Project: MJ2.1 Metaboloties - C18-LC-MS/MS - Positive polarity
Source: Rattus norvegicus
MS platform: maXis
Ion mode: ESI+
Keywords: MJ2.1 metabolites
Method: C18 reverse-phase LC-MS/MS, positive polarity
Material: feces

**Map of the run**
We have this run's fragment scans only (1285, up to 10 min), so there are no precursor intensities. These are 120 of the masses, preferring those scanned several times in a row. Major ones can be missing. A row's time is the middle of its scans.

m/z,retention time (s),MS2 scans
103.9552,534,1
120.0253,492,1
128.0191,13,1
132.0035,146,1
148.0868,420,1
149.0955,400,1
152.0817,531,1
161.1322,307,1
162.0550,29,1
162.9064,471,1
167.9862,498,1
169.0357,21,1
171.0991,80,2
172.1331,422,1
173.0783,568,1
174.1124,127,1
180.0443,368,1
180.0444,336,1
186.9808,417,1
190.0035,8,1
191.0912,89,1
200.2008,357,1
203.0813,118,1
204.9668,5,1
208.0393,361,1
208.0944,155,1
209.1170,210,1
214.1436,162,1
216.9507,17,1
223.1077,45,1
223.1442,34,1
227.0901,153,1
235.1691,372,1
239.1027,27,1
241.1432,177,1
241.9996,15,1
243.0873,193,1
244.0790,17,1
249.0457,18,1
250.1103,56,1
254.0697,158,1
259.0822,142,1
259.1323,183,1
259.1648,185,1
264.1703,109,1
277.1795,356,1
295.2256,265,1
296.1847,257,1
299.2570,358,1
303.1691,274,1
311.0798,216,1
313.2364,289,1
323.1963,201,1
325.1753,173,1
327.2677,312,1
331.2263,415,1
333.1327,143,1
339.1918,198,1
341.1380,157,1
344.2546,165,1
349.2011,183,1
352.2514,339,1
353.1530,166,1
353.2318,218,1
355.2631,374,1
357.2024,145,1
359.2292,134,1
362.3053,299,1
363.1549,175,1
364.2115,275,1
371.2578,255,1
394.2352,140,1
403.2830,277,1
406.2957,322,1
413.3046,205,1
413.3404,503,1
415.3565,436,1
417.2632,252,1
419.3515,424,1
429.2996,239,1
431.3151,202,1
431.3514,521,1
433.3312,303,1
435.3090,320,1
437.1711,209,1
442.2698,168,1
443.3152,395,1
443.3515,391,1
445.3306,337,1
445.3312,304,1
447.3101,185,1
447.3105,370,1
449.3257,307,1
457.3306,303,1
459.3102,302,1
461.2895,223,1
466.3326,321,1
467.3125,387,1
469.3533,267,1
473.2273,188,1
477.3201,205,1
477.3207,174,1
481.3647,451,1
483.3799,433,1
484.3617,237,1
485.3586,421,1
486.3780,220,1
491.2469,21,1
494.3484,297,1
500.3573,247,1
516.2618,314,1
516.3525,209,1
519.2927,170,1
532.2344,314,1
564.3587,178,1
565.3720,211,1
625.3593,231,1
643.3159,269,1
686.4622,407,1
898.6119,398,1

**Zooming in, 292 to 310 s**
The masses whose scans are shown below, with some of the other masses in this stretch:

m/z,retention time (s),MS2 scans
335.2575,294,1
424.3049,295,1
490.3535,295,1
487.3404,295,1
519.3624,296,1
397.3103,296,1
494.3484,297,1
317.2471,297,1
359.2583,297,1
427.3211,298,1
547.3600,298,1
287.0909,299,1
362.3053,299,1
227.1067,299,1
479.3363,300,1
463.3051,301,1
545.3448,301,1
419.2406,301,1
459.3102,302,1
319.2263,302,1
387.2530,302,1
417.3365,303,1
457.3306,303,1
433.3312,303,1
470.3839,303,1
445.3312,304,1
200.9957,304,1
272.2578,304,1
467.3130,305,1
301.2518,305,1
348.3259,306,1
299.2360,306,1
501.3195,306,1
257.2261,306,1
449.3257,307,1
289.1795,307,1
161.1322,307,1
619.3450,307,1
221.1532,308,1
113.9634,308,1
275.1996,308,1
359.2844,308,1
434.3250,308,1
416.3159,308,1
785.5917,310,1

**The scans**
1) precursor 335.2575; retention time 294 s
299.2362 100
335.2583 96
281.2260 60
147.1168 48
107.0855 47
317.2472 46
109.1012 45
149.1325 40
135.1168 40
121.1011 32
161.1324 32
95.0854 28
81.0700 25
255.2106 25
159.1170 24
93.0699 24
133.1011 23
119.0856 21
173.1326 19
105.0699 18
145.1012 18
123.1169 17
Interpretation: C21H34O3, [M+H]+: 11-Keto-pregnanediol or an isomer (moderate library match). C1C(O)CCC2(C)C1CCC1C3CCC(C(C)O)C3(C)CC(=O)C12. Class: Lipids and lipid-like molecules / Steroids and steroid derivatives.
Fragment ions: 95.0854 C7H11+; 105.0699 C8H9+; 107.0855 C8H11+; 109.1012 C8H13+; 119.0856 C9H11+; 121.1011 C9H13+; 123.1169 C9H15+; 133.1011 C10H13+; 135.1168 C10H15+; 145.1012 C11H13+ (loss of C10H22O3); 147.1168 C11H15+ (loss of C10H20O3); 149.1325 C11H17+ (loss of C10H18O3); 159.1170 C12H15+ (loss of C9H20O3); 161.1324 C12H17+ (loss of C9H18O3); 173.1326 C13H17+ (loss of C8H18O3); 255.2106 C19H27+; 281.2260 C21H29+ (loss of 3 H2O); 299.2362 C21H31O+ (loss of 2 H2O); 317.2472 C21H33O2+ (loss of H2O); 335.2583 C21H35O3+ (precursor)

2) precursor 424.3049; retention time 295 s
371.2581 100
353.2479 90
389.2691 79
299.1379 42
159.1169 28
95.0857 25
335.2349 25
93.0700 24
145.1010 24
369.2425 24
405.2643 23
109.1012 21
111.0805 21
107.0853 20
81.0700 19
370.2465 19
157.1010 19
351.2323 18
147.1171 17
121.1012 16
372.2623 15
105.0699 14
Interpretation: C24H42NO5+; most likely C24H38O5 as [M+NH4]+. No structure assigned.
Fragment ions: 81.0700 C6H9+; 93.0700 C7H9+; 95.0857 C7H11+; 105.0699 C8H9+; 107.0853 C8H11+; 109.1012 C8H13+; 111.0805 C7H11O+; 121.1012 C9H13+; 145.1010 C11H13+; 147.1171 C11H15+; 157.1010 C12H13+; 159.1169 C12H15+; 353.2479 C24H33O2+; 371.2581 C24H35O3+ (loss of 2 H2O + NH3); 389.2691 C24H37O4+ (loss of H2O + NH3)
Chance of each structure for C24H38O5 [M+NH4]+: 2beta,3beta-Dihydroxy-6-oxo-5alpha-cholan-24-oic Acid, CC(CCC(=O)O)C1CCC2C3CC(=O)C4CC(O)C(O)CC4(C)C3CCC12C: 0.07; CC(CCC(=O)O)C1CCC2C3C(O)C(=O)C4CC(O)CCC4(C)C3CCC12C: 0.07; CC(CCC(=O)O)C1CCC2C(CC=O)C(C3(C)CCC(O)CC3=O)CCC12C: 0.04; other: 0.82

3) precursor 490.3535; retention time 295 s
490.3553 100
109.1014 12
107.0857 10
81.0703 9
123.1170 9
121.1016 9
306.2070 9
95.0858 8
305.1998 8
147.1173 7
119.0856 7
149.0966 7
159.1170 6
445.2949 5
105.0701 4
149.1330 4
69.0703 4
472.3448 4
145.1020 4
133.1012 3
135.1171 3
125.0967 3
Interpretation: Composition C29H48NO5+; not identified further.
Fragment ions: 69.0703 C5H9+; 81.0703 C6H9+; 95.0858 C7H11+; 105.0701 C8H9+; 107.0857 C8H11+; 109.1014 C8H13+; 119.0856 C9H11+; 121.1016 C9H13+; 123.1170 C9H15+; 125.0967 C8H13O+; 133.1012 C10H13+; 135.1171 C10H15+; 145.1020 C11H13+; 147.1173 C11H15+; 149.0966 C10H13O+; 149.1330 C11H17+; 159.1170 C12H15+; 305.1998 C18H27NO3+•; 306.2070 C18H28NO3+ (loss of C11H20O2); 445.2949 C27H41O5+ (loss of C2H7N); 490.3553 C29H48NO5+ (precursor)

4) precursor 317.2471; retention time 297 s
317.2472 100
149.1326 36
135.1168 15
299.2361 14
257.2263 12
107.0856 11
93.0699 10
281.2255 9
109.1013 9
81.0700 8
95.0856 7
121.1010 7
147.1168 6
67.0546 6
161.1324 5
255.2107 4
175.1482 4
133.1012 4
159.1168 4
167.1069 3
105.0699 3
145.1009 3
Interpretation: Comes out with scan 1, and together they fit one molecule, C21H34O3, as [M+H]+ there and [M+H-H2O]+ here. So this ion is probably C21H33O2+.
Fragment ions: 67.0546 C5H7+; 81.0700 C6H9+; 93.0699 C7H9+; 95.0856 C7H11+; 105.0699 C8H9+; 107.0856 C8H11+; 109.1013 C8H13+; 121.1010 C9H13+ (loss of C12H20O2); 133.1012 C10H13+ (loss of C11H20O2); 135.1168 C10H15+ (loss of C11H18O2); 145.1009 C11H13+ (loss of C10H20O2); 147.1168 C11H15+ (loss of C10H18O2); 149.1326 C11H17+ (loss of C10H16O2); 159.1168 C12H15+ (loss of C9H18O2); 161.1324 C12H17+ (loss of C9H16O2); 167.1069 C10H15O2+ (loss of C11H18); 175.1482 C13H19+ (loss of C8H14O2); 255.2107 C19H27+ (loss of C2H6O2); 257.2263 C19H29+ (loss of C2H4O2); 281.2255 C21H29+ (loss of 2 H2O); 299.2361 C21H31O+ (loss of H2O); 317.2472 C21H33O2+ (precursor)

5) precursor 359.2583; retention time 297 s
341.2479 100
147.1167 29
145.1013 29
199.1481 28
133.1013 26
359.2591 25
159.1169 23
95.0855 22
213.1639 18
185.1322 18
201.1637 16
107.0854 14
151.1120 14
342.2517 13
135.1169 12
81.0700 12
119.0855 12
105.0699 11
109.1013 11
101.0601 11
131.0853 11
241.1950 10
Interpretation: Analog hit: 3a,4b,7a-trihydroxy-5b-cholanoic acid | CC(CCC(=O)O)C1CCC2C3C(O)CC4C(O)C(O)CCC4(C)C3CCC12C | [M+H-2H2O]+ | delta -14.0157 | -CH2. Ion formula C23H35O3+. Treat the relationship as a lead only.
Fragment ions: 81.0700 C6H9+; 95.0855 C7H11+; 105.0699 C8H9+; 107.0854 C8H11+; 109.1013 C8H13+; 119.0855 C9H11+; 131.0853 C10H11+; 133.1013 C10H13+; 135.1169 C10H15+; 145.1013 C11H13+; 147.1167 C11H15+; 159.1169 C12H15+; 185.1322 C14H17+ (loss of C9H18O3); 199.1481 C15H19+ (loss of C8H16O3); 201.1637 C15H21+ (loss of C8H14O3); 213.1639 C16H21+ (loss of C7H14O3); 241.1950 C18H25+ (loss of C5H10O3); 341.2479 C23H33O2+ (loss of H2O); 359.2591 C23H35O3+ (precursor)

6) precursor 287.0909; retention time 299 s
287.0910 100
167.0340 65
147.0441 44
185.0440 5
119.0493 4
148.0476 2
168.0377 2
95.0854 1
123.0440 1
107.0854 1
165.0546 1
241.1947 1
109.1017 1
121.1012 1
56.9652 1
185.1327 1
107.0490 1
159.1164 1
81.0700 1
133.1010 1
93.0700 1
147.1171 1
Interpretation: Putatively Sakuranetin (C16H14O5, [M+H]+): COc1cc(O)c2c(c1)OC(c1ccc(O)cc1)CC2=O. Belongs to Flavonoids.
Fragment ions: 107.0490 C7H7O+ (loss of C9H8O4); 119.0493 C8H7O+ (loss of C8H8O4); 123.0440 C7H7O2+ (loss of C9H8O3); 147.0441 C9H7O2+ (loss of C7H8O3); 165.0546 C9H9O3+ (loss of C7H6O2); 167.0340 C8H7O4+ (loss of C8H8O); 287.0910 C16H15O5+ (precursor)

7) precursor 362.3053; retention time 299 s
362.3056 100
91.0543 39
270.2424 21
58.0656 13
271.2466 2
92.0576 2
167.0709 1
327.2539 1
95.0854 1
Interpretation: Composition C23H40NO2+; not identified further. Class: Benzene and substituted derivatives.
Fragment ions: 58.0656 C3H8N+; 91.0543 C7H7+; 270.2424 C16H32NO2+ (loss of C7H8); 362.3056 C23H40NO2+ (precursor)

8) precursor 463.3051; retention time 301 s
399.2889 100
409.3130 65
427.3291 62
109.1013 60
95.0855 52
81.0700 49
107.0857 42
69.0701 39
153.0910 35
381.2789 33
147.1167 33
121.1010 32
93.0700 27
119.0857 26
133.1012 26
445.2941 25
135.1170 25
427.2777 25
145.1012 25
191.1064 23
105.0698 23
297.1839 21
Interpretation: Composition C27H43O6+; not identified further.
Fragment ions: 69.0701 C5H9+; 81.0700 C6H9+; 93.0700 C7H9+; 95.0855 C7H11+; 105.0698 C8H9+; 107.0857 C8H11+; 109.1013 C8H13+; 119.0857 C9H11+; 121.1010 C9H13+; 133.1012 C10H13+; 135.1170 C10H15+; 145.1012 C11H13+; 147.1167 C11H15+; 153.0910 C9H13O2+; 191.1064 C12H15O2+; 381.2789 C26H37O2+; 399.2889 C26H39O3+ (loss of CH2O2 + H2O); 445.2941 C27H41O5+ (loss of H2O)

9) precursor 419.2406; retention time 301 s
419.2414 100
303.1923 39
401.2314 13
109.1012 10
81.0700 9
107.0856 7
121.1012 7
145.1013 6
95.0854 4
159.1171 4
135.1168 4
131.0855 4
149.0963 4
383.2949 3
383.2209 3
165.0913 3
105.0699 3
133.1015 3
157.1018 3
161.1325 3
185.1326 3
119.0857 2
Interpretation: C22H36NaO6+; most likely C22H36O6 as [M+Na]+. No structure assigned.
Fragment ions: 81.0700 C6H9+; 95.0854 C7H11+; 105.0699 C8H9+; 107.0856 C8H11+; 109.1012 C8H13+; 119.0857 C9H11+; 121.1012 C9H13+; 131.0855 C10H11+; 133.1015 C10H13+; 135.1168 C10H15+; 145.1013 C11H13+; 149.0963 C10H13O+; 157.1018 C12H13+; 159.1171 C12H15+; 161.1325 C12H17+; 165.0913 C10H13O2+; 185.1326 C14H17+; 303.1923 C17H28NaO3+ (loss of C5H8O3); 401.2314 C22H34NaO5+ (loss of H2O); 419.2414 C22H36NaO6+ (precursor)

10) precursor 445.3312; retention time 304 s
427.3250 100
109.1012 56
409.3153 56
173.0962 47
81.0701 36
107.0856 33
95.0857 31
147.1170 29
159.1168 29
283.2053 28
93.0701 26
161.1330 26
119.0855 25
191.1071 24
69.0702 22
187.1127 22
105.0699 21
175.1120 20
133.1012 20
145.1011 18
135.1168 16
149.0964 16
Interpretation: Composition C28H45O4+; not identified further. Class: Steroids and steroid derivatives.
Fragment ions: 69.0702 C5H9+; 81.0701 C6H9+; 93.0701 C7H9+; 95.0857 C7H11+; 105.0699 C8H9+; 107.0856 C8H11+; 109.1012 C8H13+; 119.0855 C9H11+; 133.1012 C10H13+; 135.1168 C10H15+; 145.1011 C11H13+; 147.1170 C11H15+; 149.0964 C10H13O+; 159.1168 C12H15+; 161.1330 C12H17+; 173.0962 C12H13O+; 175.1120 C12H15O+; 187.1127 C13H15O+; 191.1071 C12H15O2+; 283.2053 C20H27O+ (loss of C8H18O3)

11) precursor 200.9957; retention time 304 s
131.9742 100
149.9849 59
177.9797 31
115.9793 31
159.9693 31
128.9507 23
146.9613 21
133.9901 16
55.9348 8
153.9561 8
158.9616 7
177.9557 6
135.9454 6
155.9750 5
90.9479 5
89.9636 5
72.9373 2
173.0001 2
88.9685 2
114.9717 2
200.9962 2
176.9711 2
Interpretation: Likely inorganic or metal-containing ion.

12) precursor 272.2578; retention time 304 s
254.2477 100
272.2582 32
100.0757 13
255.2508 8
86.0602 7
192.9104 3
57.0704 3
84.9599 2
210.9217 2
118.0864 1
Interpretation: C16H34NO2+; most likely C16H33NO2 as [M+H]+. No structure assigned.
Fragment ions: 86.0602 C4H8NO+ (loss of C12H26O); 100.0757 C5H10NO+ (loss of C11H24O); 254.2477 C16H32NO+ (loss of H2O); 272.2582 C16H34NO2+ (precursor)
Chance of each structure for C16H33NO2 [M+H]+: CCCCCCCCCCCCN1CCOC(O)C1 (in silico): 0.11; other: 0.89

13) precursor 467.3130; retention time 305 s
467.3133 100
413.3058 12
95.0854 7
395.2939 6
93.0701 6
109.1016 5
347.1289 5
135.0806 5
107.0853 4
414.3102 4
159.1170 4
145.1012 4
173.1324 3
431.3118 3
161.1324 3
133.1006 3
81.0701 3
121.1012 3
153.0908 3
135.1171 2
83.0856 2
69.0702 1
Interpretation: Ion formula probably C28H44NaO4+.
Fragment ions: 69.0702 C5H9+; 81.0701 C6H9+; 83.0856 C6H11+; 93.0701 C7H9+; 95.0854 C7H11+; 107.0853 C8H11+; 109.1016 C8H13+; 121.1012 C9H13+; 133.1006 C10H13+; 135.0806 C9H11O+; 135.1171 C10H15+; 145.1012 C11H13+; 153.0908 C9H13O2+; 159.1170 C12H15+; 161.1324 C12H17+; 173.1324 C13H17+; 413.3058 C27H41O3+ (loss of CH3NaO); 467.3133 C28H44NaO4+ (precursor)

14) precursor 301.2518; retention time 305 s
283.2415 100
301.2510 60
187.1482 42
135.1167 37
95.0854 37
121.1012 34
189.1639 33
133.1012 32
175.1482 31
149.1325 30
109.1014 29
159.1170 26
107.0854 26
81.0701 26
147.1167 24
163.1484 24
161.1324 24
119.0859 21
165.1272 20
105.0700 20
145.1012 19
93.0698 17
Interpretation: Composition C21H33O+; not identified further. Class: Steroids and steroid derivatives.
Fragment ions: 81.0701 C6H9+; 93.0698 C7H9+; 95.0854 C7H11+; 105.0700 C8H9+ (loss of C13H24O); 107.0854 C8H11+ (loss of C13H22O); 109.1014 C8H13+ (loss of C13H20O); 119.0859 C9H11+ (loss of C12H22O); 121.1012 C9H13+ (loss of C12H20O); 133.1012 C10H13+ (loss of C11H20O); 135.1167 C10H15+ (loss of C11H18O); 145.1012 C11H13+ (loss of C10H20O); 147.1167 C11H15+ (loss of C10H18O); 149.1325 C11H17+ (loss of C10H16O); 159.1170 C12H15+ (loss of C9H18O); 161.1324 C12H17+ (loss of C9H16O); 163.1484 C12H19+ (loss of C9H14O); 165.1272 C11H17O+ (loss of C10H16); 175.1482 C13H19+ (loss of C8H14O); 187.1482 C14H19+ (loss of C7H14O); 189.1639 C14H21+ (loss of C7H12O); 283.2415 C21H31+ (loss of H2O); 301.2510 C21H33O+ (precursor)

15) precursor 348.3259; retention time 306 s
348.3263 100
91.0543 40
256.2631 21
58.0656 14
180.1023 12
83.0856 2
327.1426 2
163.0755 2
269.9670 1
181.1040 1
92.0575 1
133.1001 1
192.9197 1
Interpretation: C23H42NO+; most likely C23H42NO as [M]+. No structure assigned. Class: Benzene and substituted derivatives.
Fragment ions: 58.0656 C3H8N+; 83.0856 C6H11+; 91.0543 C7H7+; 256.2631 C16H34NO+ (loss of C7H8); 348.3263 C23H42NO+ (precursor)
Chance of each structure for C23H42NO [M]+: CCCCCCCCCCCCC(O)C[N+](C)(C)Cc1ccccc1 (in silico): 0.16; other: 0.84

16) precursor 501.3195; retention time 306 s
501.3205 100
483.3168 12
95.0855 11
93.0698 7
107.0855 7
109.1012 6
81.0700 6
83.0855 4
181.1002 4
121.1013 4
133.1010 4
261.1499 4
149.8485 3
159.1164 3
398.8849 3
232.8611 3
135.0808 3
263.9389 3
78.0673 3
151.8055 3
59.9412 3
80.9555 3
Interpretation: C28H46NaO6+; most likely C28H46O6 as [M+Na]+. No structure assigned. Another ion of the same compound would help confirm this.
Fragment ions: 81.0700 C6H9+; 83.0855 C6H11+; 93.0698 C7H9+; 95.0855 C7H11+; 107.0855 C8H11+; 109.1012 C8H13+; 121.1013 C9H13+; 133.1010 C10H13+; 135.0808 C9H11O+; 159.1164 C12H15+; 501.3205 C28H46NaO6+ (precursor)

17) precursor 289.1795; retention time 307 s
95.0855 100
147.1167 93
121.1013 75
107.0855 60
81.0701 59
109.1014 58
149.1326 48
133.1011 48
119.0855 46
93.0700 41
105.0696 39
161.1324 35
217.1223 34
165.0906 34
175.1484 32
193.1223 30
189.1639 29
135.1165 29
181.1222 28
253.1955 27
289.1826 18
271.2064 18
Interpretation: Composition C18H25O3+; not identified further. A better scan would help confirm this.
Fragment ions: 81.0701 C6H9+; 93.0700 C7H9+ (loss of C11H16O3); 95.0855 C7H11+ (loss of C11H14O3); 105.0696 C8H9+ (loss of C10H16O3); 107.0855 C8H11+ (loss of C10H14O3); 109.1014 C8H13+ (loss of C10H12O3); 119.0855 C9H11+ (loss of C9H14O3); 121.1013 C9H13+ (loss of C9H12O3); 133.1011 C10H13+ (loss of C8H12O3); 135.1165 C10H15+ (loss of C8H10O3); 147.1167 C11H15+ (loss of C7H10O3); 149.1326 C11H17+ (loss of C7H8O3); 161.1324 C12H17+ (loss of C6H8O3); 165.0906 C10H13O2+ (loss of C8H12O); 175.1484 C13H19+ (loss of C5H6O3); 181.1222 C11H17O2+ (loss of C7H8O); 189.1639 C14H21+ (loss of C4H4O3); 193.1223 C12H17O2+ (loss of C6H8O); 217.1223 C14H17O2+ (loss of C4H8O); 289.1826 C18H25O3+ (precursor)

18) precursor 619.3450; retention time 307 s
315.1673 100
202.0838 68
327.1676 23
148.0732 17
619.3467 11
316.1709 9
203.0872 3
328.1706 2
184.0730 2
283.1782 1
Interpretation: Likely Stercobilinogen, CCC1C(=O)NC(Cc2[nH]c(Cc3[nH]c(CC4NC(=O)C(C)C4CC)c(C)c3CCC(=O)O)c(CCC(=O)O)c2C)C1C (C33H48N4O6, [M+Na]+).
Fragment ions: 148.0732 C7H11NNaO+; 202.0838 C10H13NNaO2+; 619.3467 C33H48N4NaO6+ (precursor)
Chance of each structure for C33H48N4O6 [M+Na]+: Stercobilinogen, CCC1C(=O)NC(Cc2[nH]c(Cc3[nH]c(CC4NC(=O)C(C)C4CC)c(C)c3CCC(=O)O)c(CCC(=O)O)c2C)C1C: 0.77; other: 0.23

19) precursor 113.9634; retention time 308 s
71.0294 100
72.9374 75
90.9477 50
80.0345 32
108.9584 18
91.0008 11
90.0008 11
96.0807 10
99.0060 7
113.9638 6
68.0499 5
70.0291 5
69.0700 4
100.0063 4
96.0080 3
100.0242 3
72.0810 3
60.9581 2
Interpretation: No formula scored well. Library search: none.

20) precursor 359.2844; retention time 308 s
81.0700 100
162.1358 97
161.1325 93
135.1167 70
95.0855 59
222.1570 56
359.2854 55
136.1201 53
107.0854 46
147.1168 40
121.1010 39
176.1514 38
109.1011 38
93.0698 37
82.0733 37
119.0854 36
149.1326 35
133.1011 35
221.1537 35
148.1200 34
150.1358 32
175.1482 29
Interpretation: Small ions: 149.1326 C11H17+, 147.1168 C11H15+, 135.1167 C10H15+, 133.1011 C10H13+, 121.1010 C9H13+, 119.0854 C9H11+, 109.1011 C8H13+, 107.0854 C8H11+, 95.0855 C7H11+, 93.0698 C7H9+, 81.0700 C6H9+. No formula scored well. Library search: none.

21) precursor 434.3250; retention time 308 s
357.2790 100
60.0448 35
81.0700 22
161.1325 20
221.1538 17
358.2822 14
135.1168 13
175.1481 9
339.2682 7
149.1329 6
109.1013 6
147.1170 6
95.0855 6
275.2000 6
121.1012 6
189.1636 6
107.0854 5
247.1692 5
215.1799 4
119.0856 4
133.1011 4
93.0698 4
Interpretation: Ion formula probably C26H44NO4+.
Fragment ions: 60.0448 C2H6NO+; 81.0700 C6H9+; 95.0855 C7H11+; 107.0854 C8H11+; 109.1013 C8H13+; 121.1012 C9H13+; 135.1168 C10H15+; 147.1170 C11H15+; 149.1329 C11H17+; 161.1325 C12H17+; 175.1481 C13H19+; 189.1636 C14H21+; 215.1799 C16H23+; 221.1538 C14H21O2+; 247.1692 C16H23O2+ (loss of C10H21NO2); 275.2000 C18H27O2+ (loss of C8H17NO2); 339.2682 C24H35O+; 357.2790 C24H37O2+ (loss of C2H7NO2)
Chance of each structure: CC(=O)OC1CCC2(C)C(=CCC3C2CCC2(C)C(C(C)CCC(=O)O)CCC32)C1 as [M+NH4]+: 0.10; CC(=O)NC1CC2CC(O)CCC2(C)C2CCC3(C)C(C(C)CCC(=O)O)CCC3C12 as [M+H]+: 0.04; other: 0.86

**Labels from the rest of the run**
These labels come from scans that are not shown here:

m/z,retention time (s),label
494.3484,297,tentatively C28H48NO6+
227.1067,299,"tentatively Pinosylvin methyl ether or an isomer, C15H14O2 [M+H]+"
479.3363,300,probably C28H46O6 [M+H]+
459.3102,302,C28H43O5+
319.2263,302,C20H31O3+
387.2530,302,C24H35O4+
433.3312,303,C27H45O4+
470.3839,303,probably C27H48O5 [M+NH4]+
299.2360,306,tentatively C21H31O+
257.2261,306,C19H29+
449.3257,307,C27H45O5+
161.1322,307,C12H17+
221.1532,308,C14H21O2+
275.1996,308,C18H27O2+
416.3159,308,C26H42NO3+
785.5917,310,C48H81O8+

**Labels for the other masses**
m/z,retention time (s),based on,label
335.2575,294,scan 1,"tentatively 11-Keto-pregnanediol or an isomer, C21H34O3 [M+H]+"
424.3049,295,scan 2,probably C24H38O5 [M+NH4]+
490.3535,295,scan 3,C29H48NO5+
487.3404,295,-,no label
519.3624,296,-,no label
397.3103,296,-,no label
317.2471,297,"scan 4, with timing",probably [M+H-H2O]+ of the molecule that gives 335.2575 (tentatively 11-Keto-pregnanediol or an isomer)
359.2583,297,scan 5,C23H35O3+
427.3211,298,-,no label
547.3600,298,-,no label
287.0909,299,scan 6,"putatively Sakuranetin, C16H14O5 [M+H]+"
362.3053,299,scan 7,C23H40NO2+
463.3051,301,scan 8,C27H43O6+
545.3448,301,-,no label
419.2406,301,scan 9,probably C22H36O6 [M+Na]+
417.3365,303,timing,probably [M+H-2H2O]+ of the molecule that gives 470.3839 (C27H48O5)
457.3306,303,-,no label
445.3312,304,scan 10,C28H45O4+
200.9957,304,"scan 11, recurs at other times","probably an inorganic or metal-containing ion (perhaps background, or a peak's tail)"
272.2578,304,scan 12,probably C16H33NO2 [M+H]+
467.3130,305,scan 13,tentatively C28H44NaO4+
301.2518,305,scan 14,C21H33O+
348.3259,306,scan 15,probably C23H42NO [M]+
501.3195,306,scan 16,probably C28H46O6 [M+Na]+
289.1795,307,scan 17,probably C18H25O3+
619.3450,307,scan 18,"likely Stercobilinogen, C33H48N4O6 [M+Na]+"
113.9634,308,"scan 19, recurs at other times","no label (perhaps background, or a peak's tail)"
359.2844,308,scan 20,no label
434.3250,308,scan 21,tentatively C26H44NO4+

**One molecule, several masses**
- At 294 s, 2 masses probably come from one molecule, tentatively 11-Keto-pregnanediol or an isomer (C21H34O3): 335.2575 [M+H]+ and 317.2471 [M+H-H2O]+.
- At 303 s, 2 masses probably come from one molecule, C27H48O5: 470.3839 [M+NH4]+ and 417.3365 [M+H-2H2O]+.